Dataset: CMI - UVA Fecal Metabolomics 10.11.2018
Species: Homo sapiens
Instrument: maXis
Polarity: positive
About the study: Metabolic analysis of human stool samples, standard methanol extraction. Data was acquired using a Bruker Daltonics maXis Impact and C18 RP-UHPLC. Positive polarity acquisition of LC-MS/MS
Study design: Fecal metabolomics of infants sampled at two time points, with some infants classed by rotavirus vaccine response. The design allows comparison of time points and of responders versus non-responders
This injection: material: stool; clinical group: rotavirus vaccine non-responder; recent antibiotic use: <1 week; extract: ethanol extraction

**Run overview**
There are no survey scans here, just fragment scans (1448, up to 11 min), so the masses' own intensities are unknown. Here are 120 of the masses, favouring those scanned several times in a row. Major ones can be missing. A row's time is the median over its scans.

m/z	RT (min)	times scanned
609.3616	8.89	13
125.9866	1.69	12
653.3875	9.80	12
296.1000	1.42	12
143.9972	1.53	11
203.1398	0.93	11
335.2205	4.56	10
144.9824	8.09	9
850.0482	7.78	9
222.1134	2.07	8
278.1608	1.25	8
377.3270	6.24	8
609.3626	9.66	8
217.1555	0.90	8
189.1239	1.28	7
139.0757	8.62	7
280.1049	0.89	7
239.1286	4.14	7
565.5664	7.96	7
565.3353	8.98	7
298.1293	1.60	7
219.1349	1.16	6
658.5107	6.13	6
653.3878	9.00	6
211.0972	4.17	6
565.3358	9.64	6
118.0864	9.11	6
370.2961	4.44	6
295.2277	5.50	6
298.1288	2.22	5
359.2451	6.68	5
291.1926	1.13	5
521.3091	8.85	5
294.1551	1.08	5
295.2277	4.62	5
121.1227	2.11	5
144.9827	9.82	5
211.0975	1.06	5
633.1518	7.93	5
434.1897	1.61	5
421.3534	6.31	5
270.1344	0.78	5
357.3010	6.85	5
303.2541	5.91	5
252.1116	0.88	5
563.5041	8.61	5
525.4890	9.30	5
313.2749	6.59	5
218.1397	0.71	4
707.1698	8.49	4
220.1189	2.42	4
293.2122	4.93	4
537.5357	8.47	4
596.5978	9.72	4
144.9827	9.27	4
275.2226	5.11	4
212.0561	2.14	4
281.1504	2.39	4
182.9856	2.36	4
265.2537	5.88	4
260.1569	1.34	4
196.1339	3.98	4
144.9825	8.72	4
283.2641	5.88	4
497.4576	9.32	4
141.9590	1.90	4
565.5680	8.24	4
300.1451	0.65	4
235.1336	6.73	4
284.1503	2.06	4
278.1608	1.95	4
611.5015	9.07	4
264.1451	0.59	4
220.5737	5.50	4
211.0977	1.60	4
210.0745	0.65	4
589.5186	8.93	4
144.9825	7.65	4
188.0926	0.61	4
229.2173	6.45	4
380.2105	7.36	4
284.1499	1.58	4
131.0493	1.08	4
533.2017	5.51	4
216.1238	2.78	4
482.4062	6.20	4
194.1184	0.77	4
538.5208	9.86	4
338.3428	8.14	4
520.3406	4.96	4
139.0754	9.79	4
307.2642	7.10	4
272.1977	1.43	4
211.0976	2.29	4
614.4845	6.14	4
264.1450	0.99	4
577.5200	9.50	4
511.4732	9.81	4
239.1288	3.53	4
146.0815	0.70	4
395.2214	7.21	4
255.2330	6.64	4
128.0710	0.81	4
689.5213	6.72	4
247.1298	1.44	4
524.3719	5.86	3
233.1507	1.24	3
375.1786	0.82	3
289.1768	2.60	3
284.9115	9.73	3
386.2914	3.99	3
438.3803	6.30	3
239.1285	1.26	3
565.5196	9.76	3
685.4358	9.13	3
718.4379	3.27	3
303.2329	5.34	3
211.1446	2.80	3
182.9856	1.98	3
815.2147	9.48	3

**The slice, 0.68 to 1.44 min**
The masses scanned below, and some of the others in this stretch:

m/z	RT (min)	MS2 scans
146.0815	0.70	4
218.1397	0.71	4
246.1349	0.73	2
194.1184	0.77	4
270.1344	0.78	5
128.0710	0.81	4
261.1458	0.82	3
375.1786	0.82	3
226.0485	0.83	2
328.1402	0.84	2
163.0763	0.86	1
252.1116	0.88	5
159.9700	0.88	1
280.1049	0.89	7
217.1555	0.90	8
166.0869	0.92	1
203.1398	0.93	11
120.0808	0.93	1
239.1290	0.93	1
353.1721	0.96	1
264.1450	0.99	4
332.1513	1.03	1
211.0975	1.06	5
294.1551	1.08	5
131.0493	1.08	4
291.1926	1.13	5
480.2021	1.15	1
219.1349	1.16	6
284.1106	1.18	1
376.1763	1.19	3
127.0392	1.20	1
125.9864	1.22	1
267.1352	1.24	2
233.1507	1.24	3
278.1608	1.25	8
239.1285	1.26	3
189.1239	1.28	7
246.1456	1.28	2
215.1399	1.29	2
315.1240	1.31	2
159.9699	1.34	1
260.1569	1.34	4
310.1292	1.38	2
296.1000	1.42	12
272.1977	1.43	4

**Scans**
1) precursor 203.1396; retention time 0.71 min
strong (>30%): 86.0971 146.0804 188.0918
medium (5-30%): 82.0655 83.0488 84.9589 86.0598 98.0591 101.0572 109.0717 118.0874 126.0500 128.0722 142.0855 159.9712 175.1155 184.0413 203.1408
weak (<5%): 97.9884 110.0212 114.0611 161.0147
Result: C9H19N2O3+; most likely C9H18N2O3 as [M+H]+. No structure assigned. Class: Carboxylic acids and derivatives.
Peak assignments:
82.0655: C5H8N+
83.0488: C5H7O+
86.0598: C4H8NO+
86.0971: C5H12N+
118.0874: C5H12NO2+ loss of C4H7NO
142.0855: C7H12NO2+ loss of C2H7NO
146.0804: C6H12NO3+ loss of C3H7N
203.1408: precursor

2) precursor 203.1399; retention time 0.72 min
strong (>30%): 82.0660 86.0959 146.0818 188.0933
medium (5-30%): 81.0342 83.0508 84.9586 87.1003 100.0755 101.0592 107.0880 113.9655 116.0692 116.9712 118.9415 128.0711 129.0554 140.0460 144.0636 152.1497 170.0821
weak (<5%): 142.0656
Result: C9H19N2O3+; most likely C9H18N2O3 as [M+H]+. No structure assigned. Class: Carboxylic acids and derivatives.
Peak assignments:
81.0342: C5H5O+
82.0660: C5H8N+
86.0959: C5H12N+
100.0755: C5H10NO+
101.0592: C5H9O2+
128.0711: C6H10NO2+ loss of C3H9NO
129.0554: C6H9O3+ loss of C3H10N2
146.0818: C6H12NO3+ loss of C3H7N

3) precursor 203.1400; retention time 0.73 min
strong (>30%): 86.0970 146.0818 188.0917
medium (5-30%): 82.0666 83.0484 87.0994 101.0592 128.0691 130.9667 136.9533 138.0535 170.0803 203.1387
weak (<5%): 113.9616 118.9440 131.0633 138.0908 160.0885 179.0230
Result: C9H19N2O3+; most likely C9H18N2O3 as [M+H]+. No structure assigned. Class: Carboxylic acids and derivatives.
Peak assignments:
83.0484: C5H7O+
86.0970: C5H12N+
101.0592: C5H9O2+
138.0908: C8H12NO+
146.0818: C6H12NO3+ loss of C3H7N
203.1387: precursor

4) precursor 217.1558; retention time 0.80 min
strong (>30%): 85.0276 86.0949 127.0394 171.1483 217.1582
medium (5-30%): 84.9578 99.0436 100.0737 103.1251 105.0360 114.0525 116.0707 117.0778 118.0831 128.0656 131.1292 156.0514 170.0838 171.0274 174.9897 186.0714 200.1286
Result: Precursor loses NH3 to 200.1286. Fragments with one fitting formula: 116.0707 C5H10NO2+. No formula scored well. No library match.

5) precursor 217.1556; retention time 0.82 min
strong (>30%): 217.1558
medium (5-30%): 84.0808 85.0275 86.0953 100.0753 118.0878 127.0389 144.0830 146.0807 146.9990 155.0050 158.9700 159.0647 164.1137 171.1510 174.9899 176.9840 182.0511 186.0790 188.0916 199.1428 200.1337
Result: Tentative composition C10H21N2O3+.

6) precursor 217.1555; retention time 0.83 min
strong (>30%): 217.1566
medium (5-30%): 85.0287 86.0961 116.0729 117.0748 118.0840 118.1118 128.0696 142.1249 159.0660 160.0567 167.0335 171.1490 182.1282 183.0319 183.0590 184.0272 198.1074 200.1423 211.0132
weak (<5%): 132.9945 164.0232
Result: Precursor loses CH2O2 to 171.1490. Fragments with one fitting formula: 86.0961 C5H12N+, 85.0287 C4H5O2+. Often a marker: 86.0961 (leucine or isoleucine immonium); isomers are possible. No formula scored well. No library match.

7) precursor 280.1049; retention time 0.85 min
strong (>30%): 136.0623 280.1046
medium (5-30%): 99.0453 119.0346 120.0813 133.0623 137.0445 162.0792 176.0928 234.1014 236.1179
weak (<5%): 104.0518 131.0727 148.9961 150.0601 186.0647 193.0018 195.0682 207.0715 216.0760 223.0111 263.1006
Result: Tentative composition C11H14N5O4+.
Peak assignments:
120.0813: C8H10N+
136.0623: C5H6N5+
162.0792: C9H10N2O+•
280.1046: precursor
Chance of each structure for C11H13N5O4 [M+H]+:
decoyinine, C=C1OC(CO)(n2cnc3c(N)ncnc32)C(O)C1O: 26%
Nc1ncnc2c1ncn2C12COCC(O1)C(O)C2O: 3%
other: 71%

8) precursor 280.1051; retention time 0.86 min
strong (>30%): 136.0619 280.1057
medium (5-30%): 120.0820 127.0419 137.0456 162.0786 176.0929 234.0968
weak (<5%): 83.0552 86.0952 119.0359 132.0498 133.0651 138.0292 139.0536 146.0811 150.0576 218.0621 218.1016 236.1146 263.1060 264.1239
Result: The ion is C11H14N5O4+. Class: Imidazopyrimidines.
Peak assignments:
119.0359: C5H3N4+
127.0419: C9H5N+•
136.0619: C5H6N5+
137.0456: C5H5N4O+
138.0292: C5H4N3O2+
236.1146: C10H14N5O2+ loss of CO2
280.1057: precursor
Chance of each structure for C11H13N5O4 [M+H]+:
decoyinine, C=C1OC(CO)(n2cnc3c(N)ncnc32)C(O)C1O: 10%
Nc1ncnc2c1ncn2C1CC(C(=O)O)C(CO)O1: 3%
other: 87%

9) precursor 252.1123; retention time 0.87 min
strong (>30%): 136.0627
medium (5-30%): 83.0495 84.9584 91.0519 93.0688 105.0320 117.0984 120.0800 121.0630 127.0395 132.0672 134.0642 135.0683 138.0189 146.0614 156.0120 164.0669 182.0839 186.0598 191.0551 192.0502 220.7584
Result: Fragments with one fitting formula: 83.0495 C5H7O+. No formula scored well. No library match.

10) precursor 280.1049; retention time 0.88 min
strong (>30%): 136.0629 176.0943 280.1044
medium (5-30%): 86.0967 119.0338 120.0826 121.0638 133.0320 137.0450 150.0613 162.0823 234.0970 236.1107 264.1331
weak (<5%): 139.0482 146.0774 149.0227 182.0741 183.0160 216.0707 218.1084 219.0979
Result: C11H14N5O4+; most likely C11H13N5O4 as [M+H]+. No structure assigned.
Peak assignments:
119.0338: C4H7O4+
121.0638: C6H7N3+•
137.0450: C5H5N4O+
149.0227: C8H5O3+
176.0943: C10H12N2O+•
183.0160: C5H3N4O4+ loss of C6H11N
280.1044: precursor
Chance of each structure for C11H13N5O4 [M+H]+:
decoyinine, C=C1OC(CO)(n2cnc3c(N)ncnc32)C(O)C1O: 25%
other: 75%

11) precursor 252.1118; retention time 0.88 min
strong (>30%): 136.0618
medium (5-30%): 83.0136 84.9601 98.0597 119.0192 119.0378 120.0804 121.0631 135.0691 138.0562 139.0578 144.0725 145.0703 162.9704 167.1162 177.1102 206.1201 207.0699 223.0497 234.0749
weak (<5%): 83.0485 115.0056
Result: Fragments with one fitting formula: 120.0804 C8H10N+. No formula scored well. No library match.

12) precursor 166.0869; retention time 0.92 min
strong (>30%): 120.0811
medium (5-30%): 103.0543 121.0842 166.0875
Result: The ion is C9H12NO2+. Class: Carboxylic acids and derivatives.
Peak assignments:
103.0543: C8H7+ loss of CH5NO2
120.0811: C8H10N+ loss of CH2O2
166.0875: precursor

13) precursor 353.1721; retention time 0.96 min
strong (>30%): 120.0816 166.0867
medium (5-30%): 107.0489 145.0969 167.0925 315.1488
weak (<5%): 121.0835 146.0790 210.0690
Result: Tentative composition C17H25N2O6+. Class: Carboxylic acids and derivatives.
Peak assignments:
107.0489: C7H7O+
120.0816: C8H10N+
145.0969: C6H13N2O2+
166.0867: C9H12NO2+

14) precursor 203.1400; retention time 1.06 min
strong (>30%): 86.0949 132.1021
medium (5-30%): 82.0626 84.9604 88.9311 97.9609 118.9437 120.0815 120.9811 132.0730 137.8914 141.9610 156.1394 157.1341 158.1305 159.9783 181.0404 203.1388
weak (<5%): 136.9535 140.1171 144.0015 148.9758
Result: C9H19N2O3+; most likely C9H18N2O3 as [M+H]+. No structure assigned. Class: Carboxylic acids and derivatives.
Peak assignments:
120.0815: C8H10N+
132.1021: C6H14NO2+ loss of C3H5NO
157.1341: C8H17N2O+ loss of CH2O2
203.1388: precursor
Chance of each structure for C9H18N2O3 [M+H]+:
Ala-Leu, CC(C)CC(NC(=O)C(C)N)C(=O)O: 36%
Ala-Ile, CCC(C)C(NC(=O)C(C)N)C(=O)O: 19%
other: 45%

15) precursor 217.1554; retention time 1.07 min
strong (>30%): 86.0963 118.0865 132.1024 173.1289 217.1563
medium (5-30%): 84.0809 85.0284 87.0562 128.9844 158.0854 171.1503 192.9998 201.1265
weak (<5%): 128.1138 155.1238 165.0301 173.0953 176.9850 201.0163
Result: C10H21N2O3+; most likely C10H20N2O3 as [M+H]+. No structure assigned. Class: Carboxylic acids and derivatives.
Peak assignments:
84.0809: C5H10N+
85.0284: C4H5O2+
86.0963: C5H12N+
87.0562: C3H7N2O+
118.0865: C5H12NO2+ loss of C5H9NO
132.1024: C6H14NO2+ loss of C4H7NO
171.1503: C9H19N2O+ loss of CH2O2
173.1289: C8H17N2O2+ loss of C2H4O
217.1563: precursor

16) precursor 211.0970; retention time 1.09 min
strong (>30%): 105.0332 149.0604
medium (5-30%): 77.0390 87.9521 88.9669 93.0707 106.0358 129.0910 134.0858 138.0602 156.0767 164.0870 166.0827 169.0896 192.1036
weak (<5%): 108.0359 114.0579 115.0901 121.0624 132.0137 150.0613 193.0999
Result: C11H15O4+; most likely C11H14O4 as [M+H]+. No structure assigned. Class: Benzene and substituted derivatives.
Peak assignments:
77.0390: C6H5+
93.0707: C7H9+
105.0332: C7H5O+
129.0910: C7H13O2+ loss of C4H2O2
149.0604: C9H9O2+ loss of C2H6O2
Chance of each structure for C11H14O4 [M+H]+:
2-(2-Hydroxyethoxy)ethyl benzoate, O=C(OCCOCCO)c1ccccc1: 39%
2-(methoxymethoxy)ethyl benzoate, COCOCCOC(=O)c1ccccc1: 27%
other: 34%

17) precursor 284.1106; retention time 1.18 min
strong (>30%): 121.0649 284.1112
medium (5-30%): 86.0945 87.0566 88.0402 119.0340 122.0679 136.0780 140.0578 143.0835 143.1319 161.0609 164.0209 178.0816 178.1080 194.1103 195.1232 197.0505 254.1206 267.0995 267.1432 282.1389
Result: Fragments with one fitting formula: 121.0649 C8H9O+. No formula scored well. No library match.

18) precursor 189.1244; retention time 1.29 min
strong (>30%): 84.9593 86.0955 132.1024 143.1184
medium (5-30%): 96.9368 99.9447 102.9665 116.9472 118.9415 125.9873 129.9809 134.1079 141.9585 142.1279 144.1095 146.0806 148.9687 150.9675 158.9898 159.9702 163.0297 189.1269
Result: C8H17N2O3+; most likely C8H16N2O3 as [M+H]+. No structure assigned. Class: Carboxylic acids and derivatives.
Peak assignments:
132.1024: C6H14NO2+ loss of C2H3NO
143.1184: C7H15N2O+ loss of CH2O2
146.0806: C6H12NO3+ loss of C2H5N
Chance of each structure for C8H16N2O3 [M+H]+:
Gly-Leu, CC(C)CC(NC(=O)CN)C(=O)O: 36%
Gly-Ile, CCC(C)C(NC(=O)CN)C(=O)O: 8%
H-Gly-NLE-OH, CCCCC(NC(=O)CN)C(=O)O: 3%
other: 53%

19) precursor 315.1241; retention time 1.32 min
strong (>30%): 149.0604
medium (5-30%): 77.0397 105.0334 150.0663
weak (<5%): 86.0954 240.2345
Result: [M+H]+ of C18H18O5; a weak lead is Diethylene glycol dibenzoate, O=C(OCCOCCOC(=O)c1ccccc1)c1ccccc1 or something close to it. A better scan would help confirm this.
Peak assignments:
105.0334: C7H5O+
149.0604: C9H9O2+
Chance of each structure for C18H18O5 [M+H]+:
Diethylene glycol dibenzoate, O=C(OCCOCCOC(=O)c1ccccc1)c1ccccc1: 40%
other: 60%

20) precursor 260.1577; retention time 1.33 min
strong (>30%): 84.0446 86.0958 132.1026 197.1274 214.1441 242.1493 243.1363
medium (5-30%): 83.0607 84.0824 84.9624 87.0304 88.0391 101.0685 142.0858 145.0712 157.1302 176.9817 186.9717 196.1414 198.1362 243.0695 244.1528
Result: Precursor loses CH2O2 + H2O to 196.1414. Fragments with one fitting formula: 132.1026 C6H14NO2+. No formula scored well. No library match.

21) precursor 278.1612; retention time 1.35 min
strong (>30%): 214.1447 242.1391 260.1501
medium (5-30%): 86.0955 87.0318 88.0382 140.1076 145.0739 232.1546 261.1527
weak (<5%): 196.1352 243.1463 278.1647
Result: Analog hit: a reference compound | CC(C)CC(NC(C=O)C(O)C(O)C(O)CO)C(=O)O | [M+H]+ | delta -15.9949 | -O. (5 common, 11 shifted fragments) Ion C12H24NO6+, neutral C12H23NO6. The formula is firmer than the structure.
Peak assignments:
140.1076: C8H14NO+
214.1447: C11H20NO3+ loss of CH2O2 + H2O
232.1546: C11H22NO4+ loss of CH2O2
242.1391: C12H20NO4+ loss of 2 H2O
260.1501: C12H22NO5+ loss of H2O

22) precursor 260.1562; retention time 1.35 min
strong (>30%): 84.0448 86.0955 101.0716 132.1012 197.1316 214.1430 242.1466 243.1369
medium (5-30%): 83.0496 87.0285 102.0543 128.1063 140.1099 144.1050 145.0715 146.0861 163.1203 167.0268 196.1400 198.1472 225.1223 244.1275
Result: Precursor loses CH2O2 + H2O to 196.1400. Fragments with one fitting formula: 101.0716 C4H9N2O+. No formula scored well. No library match.

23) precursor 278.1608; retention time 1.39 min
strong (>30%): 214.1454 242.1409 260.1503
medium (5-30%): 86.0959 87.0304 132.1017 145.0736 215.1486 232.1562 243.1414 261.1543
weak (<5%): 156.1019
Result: Tentative composition C12H24NO6+. A better scan would help confirm this.

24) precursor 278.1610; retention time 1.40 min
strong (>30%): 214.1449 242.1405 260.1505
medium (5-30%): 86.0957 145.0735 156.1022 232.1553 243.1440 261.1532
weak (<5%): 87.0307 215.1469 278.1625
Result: Tentative composition C12H24NO6+. A better scan would help confirm this.
Peak assignments:
86.0957: C5H12N+
156.1022: C8H14NO2+
214.1449: C11H20NO3+ loss of CH2O2 + H2O
232.1553: C11H22NO4+ loss of CH2O2
260.1505: C12H22NO5+ loss of H2O
278.1625: precursor

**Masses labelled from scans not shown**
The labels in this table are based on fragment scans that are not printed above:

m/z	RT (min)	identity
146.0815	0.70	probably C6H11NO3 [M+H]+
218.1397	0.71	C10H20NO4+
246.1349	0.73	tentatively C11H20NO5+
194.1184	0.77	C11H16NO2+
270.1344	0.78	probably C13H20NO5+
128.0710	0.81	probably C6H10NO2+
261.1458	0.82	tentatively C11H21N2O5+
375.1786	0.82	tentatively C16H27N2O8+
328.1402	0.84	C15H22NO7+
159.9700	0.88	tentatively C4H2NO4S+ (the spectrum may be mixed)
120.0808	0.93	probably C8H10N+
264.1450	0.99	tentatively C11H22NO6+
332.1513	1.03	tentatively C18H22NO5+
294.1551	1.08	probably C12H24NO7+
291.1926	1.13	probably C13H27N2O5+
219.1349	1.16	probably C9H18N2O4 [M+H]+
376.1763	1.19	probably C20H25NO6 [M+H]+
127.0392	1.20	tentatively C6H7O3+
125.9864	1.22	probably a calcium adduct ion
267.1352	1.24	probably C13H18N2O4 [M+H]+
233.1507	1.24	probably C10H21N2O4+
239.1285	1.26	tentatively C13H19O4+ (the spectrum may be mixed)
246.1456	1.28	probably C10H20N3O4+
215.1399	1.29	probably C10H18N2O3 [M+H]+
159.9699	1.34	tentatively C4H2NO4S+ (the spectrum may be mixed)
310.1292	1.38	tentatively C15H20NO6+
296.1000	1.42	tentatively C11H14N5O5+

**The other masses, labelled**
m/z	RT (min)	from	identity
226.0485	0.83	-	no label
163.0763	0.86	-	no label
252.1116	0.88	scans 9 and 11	no label
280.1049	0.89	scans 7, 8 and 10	probably C11H13N5O4 [M+H]+
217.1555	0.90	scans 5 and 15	probably C10H20N2O3 [M+H]+
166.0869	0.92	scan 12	C9H12NO2+
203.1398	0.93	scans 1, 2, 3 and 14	probably C9H18N2O3 [M+H]+
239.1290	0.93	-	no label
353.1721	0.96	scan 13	tentatively C17H25N2O6+
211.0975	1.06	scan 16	probably C11H14O4 [M+H]+
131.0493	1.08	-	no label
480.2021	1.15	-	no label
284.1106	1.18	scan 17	no label
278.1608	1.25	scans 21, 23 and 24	probably C12H23NO6 [M+H]+
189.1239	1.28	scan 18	probably C8H16N2O3 [M+H]+
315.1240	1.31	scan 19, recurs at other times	tentatively Diethylene glycol dibenzoate or an isomer, C18H18O5 [M+H]+, usually a lab contaminant (perhaps background, or a peak's tail)
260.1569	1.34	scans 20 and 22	no label
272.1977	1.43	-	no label